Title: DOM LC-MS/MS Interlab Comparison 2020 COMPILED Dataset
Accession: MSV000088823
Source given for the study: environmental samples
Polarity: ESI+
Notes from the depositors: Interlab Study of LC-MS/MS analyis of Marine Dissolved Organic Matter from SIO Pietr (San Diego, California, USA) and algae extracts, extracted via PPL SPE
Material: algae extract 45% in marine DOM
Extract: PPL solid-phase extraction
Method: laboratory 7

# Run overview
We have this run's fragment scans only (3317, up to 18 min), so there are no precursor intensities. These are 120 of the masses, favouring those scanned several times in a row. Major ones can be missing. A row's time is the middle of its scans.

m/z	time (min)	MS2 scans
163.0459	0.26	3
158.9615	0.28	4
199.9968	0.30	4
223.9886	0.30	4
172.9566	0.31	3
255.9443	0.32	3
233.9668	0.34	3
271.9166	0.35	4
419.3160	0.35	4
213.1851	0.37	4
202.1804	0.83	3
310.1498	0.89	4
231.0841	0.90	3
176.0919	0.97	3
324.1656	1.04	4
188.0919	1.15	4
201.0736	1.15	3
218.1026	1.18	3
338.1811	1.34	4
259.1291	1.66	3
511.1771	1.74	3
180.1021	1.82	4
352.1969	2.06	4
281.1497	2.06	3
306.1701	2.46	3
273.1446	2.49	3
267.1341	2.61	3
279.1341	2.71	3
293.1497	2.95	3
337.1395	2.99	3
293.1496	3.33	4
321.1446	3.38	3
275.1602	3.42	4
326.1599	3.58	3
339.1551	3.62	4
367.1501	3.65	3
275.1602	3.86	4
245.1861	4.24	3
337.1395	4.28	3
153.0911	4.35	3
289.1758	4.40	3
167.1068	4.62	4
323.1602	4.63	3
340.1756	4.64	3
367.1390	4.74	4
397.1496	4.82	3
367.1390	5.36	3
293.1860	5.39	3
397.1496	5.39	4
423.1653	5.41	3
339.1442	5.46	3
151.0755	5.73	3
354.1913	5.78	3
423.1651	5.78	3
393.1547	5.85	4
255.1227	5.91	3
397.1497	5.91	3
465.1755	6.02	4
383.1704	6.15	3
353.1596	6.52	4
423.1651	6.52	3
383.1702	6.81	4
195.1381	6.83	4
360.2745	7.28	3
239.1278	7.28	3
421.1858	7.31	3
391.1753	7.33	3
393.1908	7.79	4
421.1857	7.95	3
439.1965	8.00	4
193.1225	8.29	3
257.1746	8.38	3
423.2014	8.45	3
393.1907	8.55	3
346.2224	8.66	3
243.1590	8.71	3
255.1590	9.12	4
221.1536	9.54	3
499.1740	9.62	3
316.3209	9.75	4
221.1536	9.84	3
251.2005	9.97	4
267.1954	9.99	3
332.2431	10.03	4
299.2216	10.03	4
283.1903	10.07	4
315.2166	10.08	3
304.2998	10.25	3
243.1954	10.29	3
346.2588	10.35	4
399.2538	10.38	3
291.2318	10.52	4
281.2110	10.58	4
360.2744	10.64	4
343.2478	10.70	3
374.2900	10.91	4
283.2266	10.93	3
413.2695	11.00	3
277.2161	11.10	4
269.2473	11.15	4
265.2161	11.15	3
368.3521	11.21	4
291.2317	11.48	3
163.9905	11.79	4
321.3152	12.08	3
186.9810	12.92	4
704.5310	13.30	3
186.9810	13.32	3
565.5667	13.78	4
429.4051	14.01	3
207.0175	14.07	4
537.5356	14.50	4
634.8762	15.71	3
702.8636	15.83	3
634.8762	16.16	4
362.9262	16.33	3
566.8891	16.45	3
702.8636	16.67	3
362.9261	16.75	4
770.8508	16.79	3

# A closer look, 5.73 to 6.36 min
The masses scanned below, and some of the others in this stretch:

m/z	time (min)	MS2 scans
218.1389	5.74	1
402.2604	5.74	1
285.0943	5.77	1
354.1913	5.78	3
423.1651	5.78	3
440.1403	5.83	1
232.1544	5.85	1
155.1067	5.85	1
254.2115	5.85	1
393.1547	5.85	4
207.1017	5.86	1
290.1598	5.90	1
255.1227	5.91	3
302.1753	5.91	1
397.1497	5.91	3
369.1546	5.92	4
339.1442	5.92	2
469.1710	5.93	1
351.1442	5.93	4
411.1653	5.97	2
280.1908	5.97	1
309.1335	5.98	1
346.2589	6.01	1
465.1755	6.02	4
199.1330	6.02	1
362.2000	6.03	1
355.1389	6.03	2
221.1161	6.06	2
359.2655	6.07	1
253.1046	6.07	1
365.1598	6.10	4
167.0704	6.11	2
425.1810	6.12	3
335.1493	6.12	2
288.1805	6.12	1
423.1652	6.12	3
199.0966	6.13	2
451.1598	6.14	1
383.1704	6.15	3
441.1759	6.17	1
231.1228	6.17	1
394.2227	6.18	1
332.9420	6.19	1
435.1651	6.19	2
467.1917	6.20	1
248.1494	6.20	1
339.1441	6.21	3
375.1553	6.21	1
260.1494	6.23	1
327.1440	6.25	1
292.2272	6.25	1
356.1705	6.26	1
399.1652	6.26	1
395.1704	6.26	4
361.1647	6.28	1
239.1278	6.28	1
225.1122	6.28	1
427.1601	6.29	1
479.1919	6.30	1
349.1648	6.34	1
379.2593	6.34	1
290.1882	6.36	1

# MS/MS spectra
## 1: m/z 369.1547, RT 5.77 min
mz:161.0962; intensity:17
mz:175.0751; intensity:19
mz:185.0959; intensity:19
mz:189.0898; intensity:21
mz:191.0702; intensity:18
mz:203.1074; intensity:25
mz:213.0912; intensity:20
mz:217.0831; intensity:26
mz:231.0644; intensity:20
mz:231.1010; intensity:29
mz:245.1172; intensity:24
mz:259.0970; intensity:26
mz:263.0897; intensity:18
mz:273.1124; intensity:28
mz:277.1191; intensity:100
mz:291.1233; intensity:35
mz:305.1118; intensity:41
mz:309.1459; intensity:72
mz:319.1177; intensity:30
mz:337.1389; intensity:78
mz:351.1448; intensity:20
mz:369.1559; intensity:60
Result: Likely formula C18H24O8 ([M+H]+, ion C18H25O8+). Estimated probability 0.85.
Peak formulas, by exact mass: 161.0962 C11H13O+ | 175.0751 C11H11O2+ | 185.0959 C13H13O+ | 191.0702 C11H11O3+ | 203.1074 C13H15O2+ | 245.1172 C15H17O3+ | 259.0970 C15H15O4+ | 273.1124 C16H17O4+ | 291.1233 C16H19O5+ | 319.1177 C17H19O6+ | 351.1448 C18H23O7+ | 369.1559 precursor

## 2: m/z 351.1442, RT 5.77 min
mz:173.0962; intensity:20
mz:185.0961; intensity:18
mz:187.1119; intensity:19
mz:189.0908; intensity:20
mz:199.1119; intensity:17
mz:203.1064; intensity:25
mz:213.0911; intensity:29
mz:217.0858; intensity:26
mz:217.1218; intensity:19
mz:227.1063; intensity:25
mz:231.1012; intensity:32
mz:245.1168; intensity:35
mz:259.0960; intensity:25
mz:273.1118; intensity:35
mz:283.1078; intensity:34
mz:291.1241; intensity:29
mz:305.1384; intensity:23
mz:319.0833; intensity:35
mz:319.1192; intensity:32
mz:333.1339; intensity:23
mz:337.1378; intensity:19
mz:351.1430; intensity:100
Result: Likely formula C18H22O7 ([M+H]+, ion C18H23O7+). Estimated probability 0.88.
Peak formulas, by exact mass: 173.0962 C12H13O+ | 185.0961 C13H13O+ | 187.1119 C13H15O+ | 189.0908 C12H13O2+ | 199.1119 C14H15O+ | 203.1064 C13H15O2+ | 213.0911 C14H13O2+ | 217.0858 C13H13O3+ | 227.1063 C15H15O2+ | 291.1241 C16H19O5+ | 305.1384 C17H21O5+ | 319.1192 C17H19O6+ | 333.1339 C18H21O6+ | 351.1430 precursor

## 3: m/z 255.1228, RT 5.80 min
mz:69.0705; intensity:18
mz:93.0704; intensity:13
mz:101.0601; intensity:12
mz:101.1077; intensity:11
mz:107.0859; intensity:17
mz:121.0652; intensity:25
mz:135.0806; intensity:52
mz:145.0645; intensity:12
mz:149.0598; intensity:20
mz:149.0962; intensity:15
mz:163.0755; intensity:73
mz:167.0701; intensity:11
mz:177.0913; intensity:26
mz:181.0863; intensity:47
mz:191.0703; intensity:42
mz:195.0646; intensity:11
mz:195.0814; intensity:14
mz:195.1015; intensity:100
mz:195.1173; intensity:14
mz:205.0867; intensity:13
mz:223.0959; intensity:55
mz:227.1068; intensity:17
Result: Likely formula C13H18O5 ([M+H]+, ion C13H19O5+). Estimated probability 0.86.
Peak formulas, by exact mass: 69.0705 C5H9+ | 93.0704 C7H9+ | 101.0601 C5H9O2+ | 107.0859 C8H11+ | 121.0652 C8H9O+ | 135.0806 C9H11O+ | 145.0645 C10H9O+ | 149.0598 C9H9O2+ | 149.0962 C10H13O+ | 163.0755 C10H11O2+ | 167.0701 C9H11O3+ | 177.0913 C11H13O2+ | 181.0863 C10H13O3+ | 191.0703 C11H11O3+ | 195.1015 C11H15O3+ | 205.0867 C12H13O3+

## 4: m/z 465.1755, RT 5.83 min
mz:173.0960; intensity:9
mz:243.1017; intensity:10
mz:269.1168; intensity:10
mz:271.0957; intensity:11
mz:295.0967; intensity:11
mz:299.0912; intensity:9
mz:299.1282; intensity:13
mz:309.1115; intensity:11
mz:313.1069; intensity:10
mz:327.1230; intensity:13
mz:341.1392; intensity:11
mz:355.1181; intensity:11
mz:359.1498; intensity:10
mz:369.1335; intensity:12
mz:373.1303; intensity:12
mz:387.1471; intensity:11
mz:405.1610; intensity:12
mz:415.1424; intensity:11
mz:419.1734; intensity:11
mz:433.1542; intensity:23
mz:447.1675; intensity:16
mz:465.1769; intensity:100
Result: Composition C23H29O10+; not identified further. Estimated probability 0.92.
Peak formulas, by exact mass: 173.0960 C12H13O+ | 243.1017 C15H15O3+ | 299.1282 C18H19O4+ | 313.1069 C18H17O5+ | 327.1230 C19H19O5+ | 341.1392 C20H21O5+ | 355.1181 C20H19O6+ | 359.1498 C20H23O6+ | 369.1335 C21H21O6+ | 373.1303 C20H21O7+ | 447.1675 C23H27O9+ | 465.1769 precursor

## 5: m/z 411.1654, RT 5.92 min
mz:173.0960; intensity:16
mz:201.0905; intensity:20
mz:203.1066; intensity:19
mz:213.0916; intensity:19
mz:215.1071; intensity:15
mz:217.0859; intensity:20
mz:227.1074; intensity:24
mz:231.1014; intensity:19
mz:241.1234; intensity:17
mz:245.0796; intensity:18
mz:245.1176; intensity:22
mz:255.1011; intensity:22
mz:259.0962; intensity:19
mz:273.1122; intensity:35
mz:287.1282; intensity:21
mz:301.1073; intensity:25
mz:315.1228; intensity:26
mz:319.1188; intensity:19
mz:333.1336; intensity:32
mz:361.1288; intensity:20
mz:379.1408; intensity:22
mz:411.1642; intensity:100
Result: Likely formula C20H26O9 ([M+H]+, ion C20H27O9+). Estimated probability 0.90.
Peak formulas, by exact mass: 173.0960 C12H13O+ | 203.1066 C13H15O2+ | 213.0916 C14H13O2+ | 215.1071 C14H15O2+ | 217.0859 C13H13O3+ | 227.1074 C15H15O2+ | 231.1014 C14H15O3+ | 241.1234 C16H17O2+ | 245.1176 C15H17O3+ | 273.1122 C16H17O4+ | 287.1282 C17H19O4+ | 301.1073 C17H17O5+ | 315.1228 C18H19O5+ | 319.1188 C17H19O6+ | 333.1336 C18H21O6+ | 361.1288 C19H21O7+ | 379.1408 C19H23O8+ | 411.1642 precursor
Ranked candidates for C20H26O9 [M+H]+: COC(=O)C(C)C1OC(=O)C=C2C1C(O)C1OC(=O)C3(C)CC(O)C(O)C2(C)C13 (in silico) (0.07) | COC(=O)C(C)C1OC(=O)CC2C1C(O)C1OC(=O)C3(C)C(O)C4OC4C2(C)C13 (in silico) (0.03) | not listed (0.90)

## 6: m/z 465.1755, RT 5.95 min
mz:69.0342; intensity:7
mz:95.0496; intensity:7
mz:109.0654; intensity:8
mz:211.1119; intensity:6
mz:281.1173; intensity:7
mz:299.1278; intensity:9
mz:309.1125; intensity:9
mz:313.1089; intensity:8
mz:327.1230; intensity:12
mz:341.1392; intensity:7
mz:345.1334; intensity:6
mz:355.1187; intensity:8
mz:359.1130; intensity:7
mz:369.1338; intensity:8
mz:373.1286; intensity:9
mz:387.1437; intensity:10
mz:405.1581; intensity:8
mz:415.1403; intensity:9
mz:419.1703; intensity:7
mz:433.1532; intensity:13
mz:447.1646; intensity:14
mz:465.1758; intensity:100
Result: Likely formula C23H28O10 ([M+H]+, ion C23H29O10+). Estimated probability 0.84.
Peak formulas, by exact mass: 69.0342 C4H5O+ | 95.0496 C6H7O+ | 109.0654 C7H9O+ | 211.1119 C15H15O+ | 281.1173 C18H17O3+ | 299.1278 C18H19O4+ | 313.1089 C18H17O5+ | 327.1230 C19H19O5+ | 341.1392 C20H21O5+ | 345.1334 C19H21O6+ | 355.1187 C20H19O6+ | 359.1130 C19H19O7+ | 369.1338 C21H21O6+ | 373.1286 C20H21O7+ | 415.1403 C22H23O8+ | 419.1703 C22H27O8+ | 465.1758 precursor

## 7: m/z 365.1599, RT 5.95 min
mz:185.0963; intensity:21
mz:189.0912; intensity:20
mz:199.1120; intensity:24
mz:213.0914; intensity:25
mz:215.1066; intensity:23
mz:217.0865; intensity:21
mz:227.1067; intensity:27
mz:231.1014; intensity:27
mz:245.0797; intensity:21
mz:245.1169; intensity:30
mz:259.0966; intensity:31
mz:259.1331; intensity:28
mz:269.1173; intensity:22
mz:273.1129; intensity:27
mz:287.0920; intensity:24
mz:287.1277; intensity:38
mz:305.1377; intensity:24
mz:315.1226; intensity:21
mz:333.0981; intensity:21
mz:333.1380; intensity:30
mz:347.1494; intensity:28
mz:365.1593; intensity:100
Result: Likely formula C19H24O7 ([M+H]+, ion C19H25O7+). Estimated probability 0.85.
Peak formulas, by exact mass: 185.0963 C13H13O+ | 189.0912 C12H13O2+ | 199.1120 C14H15O+ | 213.0914 C14H13O2+ | 215.1066 C14H15O2+ | 217.0865 C13H13O3+ | 227.1067 C15H15O2+ | 231.1014 C14H15O3+ | 245.1169 C15H17O3+ | 259.0966 C15H15O4+ | 259.1331 C16H19O3+ | 269.1173 C17H17O3+ | 273.1129 C16H17O4+ | 287.0920 C16H15O5+ | 287.1277 C17H19O4+ | 347.1494 C19H23O6+ | 365.1593 precursor

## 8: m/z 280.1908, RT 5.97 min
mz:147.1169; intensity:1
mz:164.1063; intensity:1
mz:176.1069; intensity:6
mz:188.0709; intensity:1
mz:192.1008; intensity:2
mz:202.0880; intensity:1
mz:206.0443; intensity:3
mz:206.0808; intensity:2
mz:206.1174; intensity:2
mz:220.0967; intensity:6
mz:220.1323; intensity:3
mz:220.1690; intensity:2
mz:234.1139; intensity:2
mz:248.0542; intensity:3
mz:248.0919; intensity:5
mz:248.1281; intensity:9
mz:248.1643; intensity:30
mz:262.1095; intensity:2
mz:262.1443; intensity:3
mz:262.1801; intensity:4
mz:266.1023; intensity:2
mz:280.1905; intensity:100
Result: Ion formula probably C16H26NO3+. Estimated probability 0.84.
Peak formulas, by exact mass: 147.1169 C11H15+ | 176.1069 C11H14NO+ | 206.1174 C12H16NO2+ | 248.1643 C15H22NO2+ | 262.1801 C16H24NO2+ | 280.1905 precursor

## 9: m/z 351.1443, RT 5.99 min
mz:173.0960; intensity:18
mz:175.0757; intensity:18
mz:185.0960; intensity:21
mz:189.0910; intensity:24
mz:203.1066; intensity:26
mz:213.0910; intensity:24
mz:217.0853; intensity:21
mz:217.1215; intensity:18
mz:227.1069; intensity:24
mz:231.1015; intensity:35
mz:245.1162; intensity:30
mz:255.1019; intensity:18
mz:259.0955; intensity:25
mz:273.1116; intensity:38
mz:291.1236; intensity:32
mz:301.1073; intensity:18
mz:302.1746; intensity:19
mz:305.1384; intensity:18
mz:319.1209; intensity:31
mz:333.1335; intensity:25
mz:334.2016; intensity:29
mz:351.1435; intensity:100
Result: Likely formula C18H22O7 ([M+H]+, ion C18H23O7+). Estimated probability 0.89.
Peak formulas, by exact mass: 173.0960 C12H13O+ | 175.0757 C11H11O2+ | 185.0960 C13H13O+ | 189.0910 C12H13O2+ | 203.1066 C13H15O2+ | 213.0910 C14H13O2+ | 227.1069 C15H15O2+ | 231.1015 C14H15O3+ | 255.1019 C16H15O3+ | 291.1236 C16H19O5+ | 301.1073 C17H17O5+ | 305.1384 C17H21O5+ | 333.1335 C18H21O6+ | 351.1435 precursor

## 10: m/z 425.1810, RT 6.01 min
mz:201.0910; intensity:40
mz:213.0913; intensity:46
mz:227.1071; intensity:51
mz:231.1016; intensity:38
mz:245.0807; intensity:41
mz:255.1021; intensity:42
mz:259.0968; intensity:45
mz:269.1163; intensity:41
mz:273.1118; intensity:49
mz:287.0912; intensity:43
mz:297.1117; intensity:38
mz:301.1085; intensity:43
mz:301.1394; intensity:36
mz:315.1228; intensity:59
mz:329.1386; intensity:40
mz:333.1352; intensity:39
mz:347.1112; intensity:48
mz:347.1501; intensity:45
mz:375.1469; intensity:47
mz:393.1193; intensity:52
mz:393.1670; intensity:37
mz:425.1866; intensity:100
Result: Ion formula probably C21H29O9+. Estimated probability 0.69.
Peak formulas, by exact mass: 201.0910 C13H13O2+ | 213.0913 C14H13O2+ | 227.1071 C15H15O2+ | 231.1016 C14H15O3+ | 245.0807 C14H13O4+ | 259.0968 C15H15O4+ | 315.1228 C18H19O5+ | 329.1386 C19H21O5+ | 333.1352 C18H21O6+ | 347.1501 C19H23O6+ | 425.1866 precursor

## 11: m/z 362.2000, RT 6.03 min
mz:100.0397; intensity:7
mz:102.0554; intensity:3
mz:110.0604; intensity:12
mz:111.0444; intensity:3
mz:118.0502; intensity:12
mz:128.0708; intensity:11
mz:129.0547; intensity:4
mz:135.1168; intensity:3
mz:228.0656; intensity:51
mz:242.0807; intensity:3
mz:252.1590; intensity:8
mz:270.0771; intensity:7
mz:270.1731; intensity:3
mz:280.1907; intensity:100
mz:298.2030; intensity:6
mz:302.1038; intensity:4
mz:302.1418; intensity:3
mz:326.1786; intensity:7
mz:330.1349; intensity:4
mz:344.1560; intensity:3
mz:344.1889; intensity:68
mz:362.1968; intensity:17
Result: Fragments with one fitting formula: 128.0708 C6H10NO2+, 118.0502 C4H8NO3+, 110.0604 C6H8NO+, 100.0397 C4H6NO2+.

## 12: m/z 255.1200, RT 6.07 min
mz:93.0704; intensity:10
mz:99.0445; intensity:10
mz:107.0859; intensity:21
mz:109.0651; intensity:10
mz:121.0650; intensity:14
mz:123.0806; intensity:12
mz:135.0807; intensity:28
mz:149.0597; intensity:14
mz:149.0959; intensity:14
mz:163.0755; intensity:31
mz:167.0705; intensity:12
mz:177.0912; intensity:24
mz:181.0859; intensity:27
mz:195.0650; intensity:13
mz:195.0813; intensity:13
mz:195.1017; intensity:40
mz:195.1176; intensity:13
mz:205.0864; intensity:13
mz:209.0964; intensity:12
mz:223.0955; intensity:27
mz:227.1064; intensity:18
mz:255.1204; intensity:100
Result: Composition C11H20NaO5+; not identified further. This ion alone may not settle the call. Estimated probability 0.95.
Peak formulas, by exact mass: 93.0704 C7H9+ | 99.0445 C5H7O2+ | 107.0859 C8H11+ | 109.0651 C7H9O+ | 121.0650 C8H9O+ | 123.0806 C8H11O+ | 135.0807 C9H11O+ | 149.0597 C9H9O2+ | 149.0959 C10H13O+ | 163.0755 C10H11O2+ | 167.0705 C9H11O3+ | 177.0912 C11H13O2+ | 181.0859 C10H13O3+ | 195.1017 C11H15O3+ | 223.0955 C10H16NaO4+ | 255.1204 precursor

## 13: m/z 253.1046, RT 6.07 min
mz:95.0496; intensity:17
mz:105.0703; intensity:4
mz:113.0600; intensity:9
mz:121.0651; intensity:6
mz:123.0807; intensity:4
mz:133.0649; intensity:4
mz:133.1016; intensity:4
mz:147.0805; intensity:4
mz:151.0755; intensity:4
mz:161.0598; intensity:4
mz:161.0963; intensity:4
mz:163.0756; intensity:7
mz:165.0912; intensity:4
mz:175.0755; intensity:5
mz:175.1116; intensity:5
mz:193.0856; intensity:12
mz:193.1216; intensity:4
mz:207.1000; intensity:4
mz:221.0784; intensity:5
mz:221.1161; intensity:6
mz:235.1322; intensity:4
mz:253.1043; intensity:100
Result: Likely formula C11H18O5 ([M+Na]+, ion C11H18NaO5+). Estimated probability 0.94.
Peak formulas, by exact mass: 95.0496 C6H7O+ | 105.0703 C8H9+ | 113.0600 C6H9O2+ | 121.0651 C8H9O+ | 123.0807 C8H11O+ | 133.0649 C9H9O+ | 133.1016 C10H13+ | 147.0805 C10H11O+ | 151.0755 C9H11O2+ | 161.0598 C10H9O2+ | 161.0963 C11H13O+ | 163.0756 C10H11O2+ | 165.0912 C10H13O2+ | 175.0755 C11H11O2+ | 193.0856 C11H13O3+ | 207.1000 C10H16NaO3+ | 221.0784 C10H14NaO4+ | 253.1043 precursor

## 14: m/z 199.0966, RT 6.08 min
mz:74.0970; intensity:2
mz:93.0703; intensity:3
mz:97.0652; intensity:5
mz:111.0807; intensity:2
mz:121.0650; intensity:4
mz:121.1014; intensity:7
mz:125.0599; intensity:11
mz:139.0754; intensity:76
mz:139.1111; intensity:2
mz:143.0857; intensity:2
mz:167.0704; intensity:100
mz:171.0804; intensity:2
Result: Likely formula C10H14O4 ([M+H]+, ion C10H15O4+). Estimated probability 0.89.
Peak formulas, by exact mass: 97.0652 C6H9O+ | 121.1014 C9H13+ | 125.0599 C7H9O2+ | 139.0754 C8H11O2+ | 167.0704 C9H11O3+

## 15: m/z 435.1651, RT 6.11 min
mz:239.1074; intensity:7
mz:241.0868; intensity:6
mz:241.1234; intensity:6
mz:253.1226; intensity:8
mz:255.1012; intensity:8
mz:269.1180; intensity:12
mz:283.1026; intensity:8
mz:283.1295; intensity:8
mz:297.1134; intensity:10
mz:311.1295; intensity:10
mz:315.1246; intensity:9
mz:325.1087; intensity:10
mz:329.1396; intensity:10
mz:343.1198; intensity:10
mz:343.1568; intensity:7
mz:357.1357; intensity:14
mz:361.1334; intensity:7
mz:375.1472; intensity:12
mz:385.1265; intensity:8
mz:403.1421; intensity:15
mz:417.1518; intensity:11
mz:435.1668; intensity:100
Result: Ion formula probably C22H27O9+. A better scan would help confirm this. Estimated probability 0.87.
Peak formulas, by exact mass: 239.1074 C16H15O2+ | 241.0868 C15H13O3+ | 241.1234 C16H17O2+ | 253.1226 C17H17O2+ | 269.1180 C17H17O3+ | 283.1026 C10H19O9+ | 297.1134 C18H17O4+ | 311.1295 C19H19O4+ | 325.1087 C19H17O5+ | 329.1396 C19H21O5+ | 435.1668 precursor

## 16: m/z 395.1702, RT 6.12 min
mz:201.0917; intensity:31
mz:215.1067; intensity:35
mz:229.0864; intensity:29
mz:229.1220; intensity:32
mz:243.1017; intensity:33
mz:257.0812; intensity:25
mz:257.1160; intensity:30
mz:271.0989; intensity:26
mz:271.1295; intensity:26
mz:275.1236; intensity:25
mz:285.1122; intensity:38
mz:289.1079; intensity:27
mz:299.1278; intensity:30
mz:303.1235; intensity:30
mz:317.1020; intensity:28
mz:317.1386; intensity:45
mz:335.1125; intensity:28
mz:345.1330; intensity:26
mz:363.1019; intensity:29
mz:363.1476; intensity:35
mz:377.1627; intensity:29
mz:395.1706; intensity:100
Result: Likely formula C20H26O8 ([M+H]+, ion C20H27O8+). Estimated probability 0.96.
Peak formulas, by exact mass: 201.0917 C13H13O2+ | 215.1067 C14H15O2+ | 229.0864 C14H13O3+ | 229.1220 C15H17O2+ | 243.1017 C15H15O3+ | 285.1122 C17H17O4+ | 289.1079 C16H17O5+ | 299.1278 C18H19O4+ | 303.1235 C17H19O5+ | 317.1020 C17H17O6+ | 317.1386 C18H21O5+ | 335.1125 C17H19O7+ | 395.1706 precursor

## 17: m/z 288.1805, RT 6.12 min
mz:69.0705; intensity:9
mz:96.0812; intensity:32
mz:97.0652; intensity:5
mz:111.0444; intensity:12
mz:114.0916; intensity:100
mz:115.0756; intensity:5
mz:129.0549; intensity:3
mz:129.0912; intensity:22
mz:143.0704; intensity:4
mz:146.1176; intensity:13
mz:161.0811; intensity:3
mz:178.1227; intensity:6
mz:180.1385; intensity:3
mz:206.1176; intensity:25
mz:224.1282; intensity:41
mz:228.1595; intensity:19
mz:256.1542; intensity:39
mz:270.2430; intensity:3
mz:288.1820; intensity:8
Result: Likely formula C14H25NO5 ([M+H]+, ion C14H26NO5+). Estimated probability 1.00. Likely class: Fatty Acyls.
Peak formulas, by exact mass: 69.0705 C5H9+ | 96.0812 C6H10N+ | 97.0652 C6H9O+ | 111.0444 C6H7O2+ | 114.0916 C6H12NO+ | 115.0756 C6H11O2+ | 129.0912 C7H13O2+ | 143.0704 C7H11O3+ | 146.1176 C7H16NO2+ | 178.1227 C11H16NO+ | 206.1176 C12H16NO2+ | 224.1282 C12H18NO3+ | 228.1595 C12H22NO3+ | 256.1542 C13H22NO4+ | 288.1820 precursor
Ranked candidates for C14H25NO5 [M+H]+: COC(=O)CCCCCNC(=O)CCCCCC(=O)O (in silico) (0.10) | COC(=O)CCCCCNC(=O)CCCCC(=O)OC (in silico) (0.05) | not listed (0.85)

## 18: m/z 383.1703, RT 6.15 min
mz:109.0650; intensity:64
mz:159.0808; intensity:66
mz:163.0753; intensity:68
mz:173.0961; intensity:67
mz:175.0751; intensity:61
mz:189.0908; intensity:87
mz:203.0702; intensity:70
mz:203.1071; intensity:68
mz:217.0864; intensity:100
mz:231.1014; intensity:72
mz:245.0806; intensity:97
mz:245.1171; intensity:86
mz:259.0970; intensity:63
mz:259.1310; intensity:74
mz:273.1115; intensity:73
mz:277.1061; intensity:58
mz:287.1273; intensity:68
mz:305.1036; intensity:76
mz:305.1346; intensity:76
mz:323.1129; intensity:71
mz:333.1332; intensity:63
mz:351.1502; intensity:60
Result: Likely formula C19H26O8 ([M+H]+, ion C19H27O8+). Estimated probability 0.96.
Peak formulas, by exact mass: 109.0650 C7H9O+ | 159.0808 C11H11O+ | 163.0753 C10H11O2+ | 173.0961 C12H13O+ | 175.0751 C11H11O2+ | 189.0908 C12H13O2+ | 203.0702 C12H11O3+ | 203.1071 C13H15O2+ | 217.0864 C13H13O3+ | 231.1014 C14H15O3+ | 245.1171 C15H17O3+ | 305.1036 C16H17O6+ | 323.1129 C16H19O7+ | 333.1332 C18H21O6+

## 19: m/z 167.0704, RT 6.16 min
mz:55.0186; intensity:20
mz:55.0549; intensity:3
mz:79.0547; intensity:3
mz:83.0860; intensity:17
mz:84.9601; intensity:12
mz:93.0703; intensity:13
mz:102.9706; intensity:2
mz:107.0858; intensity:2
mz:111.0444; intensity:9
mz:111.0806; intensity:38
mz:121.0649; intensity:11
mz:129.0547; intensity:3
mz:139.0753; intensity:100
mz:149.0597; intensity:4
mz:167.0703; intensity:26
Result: Composition C9H11O3+; not identified further. Estimated probability 1.00.
Peak formulas, by exact mass: 55.0186 C3H3O+ | 83.0860 C6H11+ | 93.0703 C7H9+ | 111.0444 C6H7O2+ | 111.0806 C7H11O+ | 121.0649 C8H9O+ | 139.0753 C8H11O2+ | 167.0703 precursor

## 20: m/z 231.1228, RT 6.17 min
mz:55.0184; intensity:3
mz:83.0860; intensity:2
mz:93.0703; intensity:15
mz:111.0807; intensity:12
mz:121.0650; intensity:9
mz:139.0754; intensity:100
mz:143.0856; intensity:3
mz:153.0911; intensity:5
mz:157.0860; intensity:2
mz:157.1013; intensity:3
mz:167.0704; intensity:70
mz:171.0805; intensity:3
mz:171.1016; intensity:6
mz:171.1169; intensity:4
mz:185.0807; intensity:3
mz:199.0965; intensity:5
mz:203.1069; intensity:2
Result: Likely formula C11H18O5 ([M+H]+, ion C11H19O5+). Estimated probability 0.98.
Peak formulas, by exact mass: 93.0703 C7H9+ | 111.0807 C7H11O+ | 121.0650 C8H9O+ | 139.0754 C8H11O2+ | 153.0911 C9H13O2+ | 167.0704 C9H11O3+ | 171.1016 C9H15O3+ | 199.0965 C10H15O4+
Ranked candidates for C11H18O5 [M+H]+: dimethyl 4-oxononanedioate, COC(=O)CCCCC(=O)CCC(=O)OC (0.18) | not listed (0.82)

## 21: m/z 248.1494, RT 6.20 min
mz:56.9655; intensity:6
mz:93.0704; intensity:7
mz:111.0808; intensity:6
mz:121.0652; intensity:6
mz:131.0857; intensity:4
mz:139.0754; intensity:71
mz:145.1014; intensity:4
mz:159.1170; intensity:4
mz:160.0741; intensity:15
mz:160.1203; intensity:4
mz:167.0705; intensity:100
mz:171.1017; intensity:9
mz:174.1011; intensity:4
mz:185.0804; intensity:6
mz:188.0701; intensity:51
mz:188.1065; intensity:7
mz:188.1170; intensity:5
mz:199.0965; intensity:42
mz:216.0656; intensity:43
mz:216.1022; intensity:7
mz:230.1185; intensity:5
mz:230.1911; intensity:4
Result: Comes out with scan 20, and together they fit one molecule, C11H18O5, as [M+H]+ there and [M+NH4]+ here. The ion is then C11H22NO5+.
Peak formulas, by exact mass: 93.0704 C7H9+ | 111.0808 C7H11O+ | 121.0652 C8H9O+ | 131.0857 C10H11+ | 139.0754 C8H11O2+ | 167.0705 C9H11O3+ | 171.1017 C9H15O3+ | 185.0804 C9H13O4+ | 199.0965 C10H15O4+

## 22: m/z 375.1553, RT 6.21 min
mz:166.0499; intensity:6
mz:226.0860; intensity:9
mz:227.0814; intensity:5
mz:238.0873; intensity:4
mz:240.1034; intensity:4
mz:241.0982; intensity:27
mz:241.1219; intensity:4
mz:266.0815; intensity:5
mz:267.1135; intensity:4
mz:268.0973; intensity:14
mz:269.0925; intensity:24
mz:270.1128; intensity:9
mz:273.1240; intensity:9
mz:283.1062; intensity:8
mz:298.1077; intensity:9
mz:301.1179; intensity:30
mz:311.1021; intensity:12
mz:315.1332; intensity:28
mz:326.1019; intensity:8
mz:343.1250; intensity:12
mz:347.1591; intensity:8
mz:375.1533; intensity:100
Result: Fragments with one fitting formula: 166.0499 C8H8NO3+.

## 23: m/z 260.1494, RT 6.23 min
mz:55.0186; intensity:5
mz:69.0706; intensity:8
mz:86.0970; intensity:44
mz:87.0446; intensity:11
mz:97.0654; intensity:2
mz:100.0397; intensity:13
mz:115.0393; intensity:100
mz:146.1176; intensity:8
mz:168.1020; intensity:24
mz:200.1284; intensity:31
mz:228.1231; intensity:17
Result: Composition C12H22NO5+; not identified further. Estimated probability 1.00. Likely class: Carboxylic acids and derivatives.
Peak formulas, by exact mass: 55.0186 C3H3O+ | 69.0706 C5H9+ | 86.0970 C5H12N+ | 87.0446 C4H7O2+ | 100.0397 C4H6NO2+ | 115.0393 C5H7O3+ | 146.1176 C7H16NO2+ | 168.1020 C9H14NO2+ | 200.1284 C10H18NO3+ | 228.1231 C11H18NO4+

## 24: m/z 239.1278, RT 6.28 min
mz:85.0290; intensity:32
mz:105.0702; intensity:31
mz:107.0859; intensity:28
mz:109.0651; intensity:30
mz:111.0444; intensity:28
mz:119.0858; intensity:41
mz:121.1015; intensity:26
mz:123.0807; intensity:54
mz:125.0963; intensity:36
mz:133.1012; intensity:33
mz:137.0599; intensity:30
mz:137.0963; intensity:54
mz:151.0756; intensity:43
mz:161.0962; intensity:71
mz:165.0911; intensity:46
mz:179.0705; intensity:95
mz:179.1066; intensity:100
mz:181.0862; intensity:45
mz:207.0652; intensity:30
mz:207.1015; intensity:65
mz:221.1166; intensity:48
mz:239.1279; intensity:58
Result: Composition C13H19O4+; not identified further. Estimated probability 1.00.
Peak formulas, by exact mass: 85.0290 C4H5O2+ | 105.0702 C8H9+ | 107.0859 C8H11+ | 109.0651 C7H9O+ | 111.0444 C6H7O2+ | 119.0858 C9H11+ | 121.1015 C9H13+ | 123.0807 C8H11O+ | 125.0963 C8H13O+ | 133.1012 C10H13+ | 137.0599 C8H9O2+ | 137.0963 C9H13O+ | 151.0756 C9H11O2+ | 161.0962 C11H13O+ | 165.0911 C10H13O2+ | 179.0705 C10H11O3+ | 179.1066 C11H15O2+ | 181.0862 C10H13O3+ | 207.1015 C12H15O3+ | 239.1279 precursor

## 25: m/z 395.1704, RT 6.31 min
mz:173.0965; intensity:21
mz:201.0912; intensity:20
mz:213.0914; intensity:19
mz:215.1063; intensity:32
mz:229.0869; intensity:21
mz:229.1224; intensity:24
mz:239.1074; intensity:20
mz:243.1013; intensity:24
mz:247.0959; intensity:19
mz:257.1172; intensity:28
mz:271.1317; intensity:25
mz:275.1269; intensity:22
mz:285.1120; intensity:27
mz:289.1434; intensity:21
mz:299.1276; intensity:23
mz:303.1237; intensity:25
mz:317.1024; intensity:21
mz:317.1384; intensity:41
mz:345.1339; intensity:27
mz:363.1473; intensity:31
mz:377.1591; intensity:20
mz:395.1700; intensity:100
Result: Likely formula C20H26O8 ([M+H]+, ion C20H27O8+). Estimated probability 0.96.
Peak formulas, by exact mass: 173.0965 C12H13O+ | 201.0912 C13H13O2+ | 213.0914 C14H13O2+ | 215.1063 C14H15O2+ | 229.0869 C14H13O3+ | 229.1224 C15H17O2+ | 243.1013 C15H15O3+ | 257.1172 C16H17O3+ | 285.1120 C17H17O4+ | 289.1434 C17H21O4+ | 303.1237 C17H19O5+ | 317.1024 C17H17O6+ | 317.1384 C18H21O5+ | 345.1339 C19H21O6+ | 395.1700 precursor

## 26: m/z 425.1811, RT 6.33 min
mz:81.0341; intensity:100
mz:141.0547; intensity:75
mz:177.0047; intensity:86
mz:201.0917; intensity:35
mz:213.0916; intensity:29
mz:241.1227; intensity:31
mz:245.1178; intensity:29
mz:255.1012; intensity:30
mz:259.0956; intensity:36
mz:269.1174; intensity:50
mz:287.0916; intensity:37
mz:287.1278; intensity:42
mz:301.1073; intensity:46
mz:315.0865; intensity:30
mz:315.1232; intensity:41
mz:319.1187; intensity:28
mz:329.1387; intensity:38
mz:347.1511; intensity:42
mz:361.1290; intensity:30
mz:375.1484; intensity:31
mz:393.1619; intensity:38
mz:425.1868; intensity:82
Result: Likely formula C21H28O9 ([M+H]+, ion C21H29O9+). Estimated probability 0.92.
Peak formulas, by exact mass: 81.0341 C5H5O+ | 141.0547 C7H9O3+ | 201.0917 C13H13O2+ | 213.0916 C14H13O2+ | 241.1227 C16H17O2+ | 245.1178 C15H17O3+ | 287.1278 C17H19O4+ | 315.1232 C18H19O5+ | 319.1187 C17H19O6+ | 329.1387 C19H21O5+ | 361.1290 C19H21O7+ | 425.1868 precursor

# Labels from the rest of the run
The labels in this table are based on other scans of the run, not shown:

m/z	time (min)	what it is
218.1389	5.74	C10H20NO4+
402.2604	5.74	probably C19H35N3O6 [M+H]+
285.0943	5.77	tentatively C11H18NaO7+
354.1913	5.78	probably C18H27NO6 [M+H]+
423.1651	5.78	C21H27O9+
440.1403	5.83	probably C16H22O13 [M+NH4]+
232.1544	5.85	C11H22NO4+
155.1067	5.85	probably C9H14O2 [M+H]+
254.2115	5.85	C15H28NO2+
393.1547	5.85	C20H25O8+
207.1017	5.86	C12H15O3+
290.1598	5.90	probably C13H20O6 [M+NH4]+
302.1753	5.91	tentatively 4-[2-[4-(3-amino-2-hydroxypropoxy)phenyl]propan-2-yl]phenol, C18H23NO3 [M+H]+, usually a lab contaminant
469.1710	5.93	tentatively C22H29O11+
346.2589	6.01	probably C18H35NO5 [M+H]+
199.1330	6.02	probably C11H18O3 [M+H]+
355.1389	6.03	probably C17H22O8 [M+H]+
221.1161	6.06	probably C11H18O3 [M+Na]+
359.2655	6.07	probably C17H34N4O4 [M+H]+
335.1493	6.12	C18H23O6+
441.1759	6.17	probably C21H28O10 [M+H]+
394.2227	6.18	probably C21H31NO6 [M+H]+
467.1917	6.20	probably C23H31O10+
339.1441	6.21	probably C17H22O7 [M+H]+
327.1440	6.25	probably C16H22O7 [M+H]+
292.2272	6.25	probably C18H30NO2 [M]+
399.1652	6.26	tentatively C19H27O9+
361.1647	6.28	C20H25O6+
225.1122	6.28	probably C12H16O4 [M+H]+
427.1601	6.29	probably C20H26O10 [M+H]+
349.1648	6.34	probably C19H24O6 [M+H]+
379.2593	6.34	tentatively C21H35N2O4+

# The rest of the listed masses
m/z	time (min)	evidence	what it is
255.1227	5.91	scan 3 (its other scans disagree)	probably C13H18O5 [M+H]+
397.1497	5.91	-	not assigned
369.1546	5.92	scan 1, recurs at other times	probably C18H24O8 [M+H]+ (perhaps background, or a peak's tail)
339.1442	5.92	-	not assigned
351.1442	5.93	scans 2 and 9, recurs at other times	probably C18H22O7 [M+H]+ (perhaps background, or a peak's tail)
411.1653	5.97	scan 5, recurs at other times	probably C20H26O9 [M+H]+ (perhaps background, or a peak's tail)
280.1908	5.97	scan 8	tentatively C16H26NO3+
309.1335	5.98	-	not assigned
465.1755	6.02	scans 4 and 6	probably C23H28O10 [M+H]+
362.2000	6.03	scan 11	not assigned
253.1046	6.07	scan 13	probably C11H18O5 [M+Na]+
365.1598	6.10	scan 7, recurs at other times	probably C19H24O7 [M+H]+ (perhaps background, or a peak's tail)
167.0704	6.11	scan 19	C9H11O3+
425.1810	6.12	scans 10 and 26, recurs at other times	probably C21H28O9 [M+H]+ (perhaps background, or a peak's tail)
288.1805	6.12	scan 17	probably C14H25NO5 [M+H]+
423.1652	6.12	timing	probably [M+H-H2O]+ of the molecule that gives 441.1759 (C21H28O10)
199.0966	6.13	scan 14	probably C10H14O4 [M+H]+
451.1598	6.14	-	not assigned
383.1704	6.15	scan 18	probably C19H26O8 [M+H]+
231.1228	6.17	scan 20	probably C11H18O5 [M+H]+
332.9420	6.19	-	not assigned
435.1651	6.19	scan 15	tentatively C22H27O9+
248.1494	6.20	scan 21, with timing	probably [M+NH4]+ of the molecule that gives 231.1228 (C11H18O5)
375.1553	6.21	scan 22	not assigned
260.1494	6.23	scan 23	C12H22NO5+
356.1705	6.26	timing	probably [M+NH4]+ of the molecule that gives 339.1441 (C17H22O7)
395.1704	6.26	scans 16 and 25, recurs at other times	probably C20H26O8 [M+H]+ (perhaps background, or a peak's tail)
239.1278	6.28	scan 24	C13H19O4+
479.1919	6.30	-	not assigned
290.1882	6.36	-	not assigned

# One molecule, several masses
- At 6.17 min, 2 masses probably come from one molecule, C21H28O10: 441.1759 [M+H]+ and 423.1652 [M+H-H2O]+.
- At 6.17 min, 2 masses probably come from one molecule, C11H18O5: 231.1228 [M+H]+ and 248.1494 [M+NH4]+.
- At 6.21 min, 2 masses probably come from one molecule, C17H22O7: 339.1441 [M+H]+ and 356.1705 [M+NH4]+.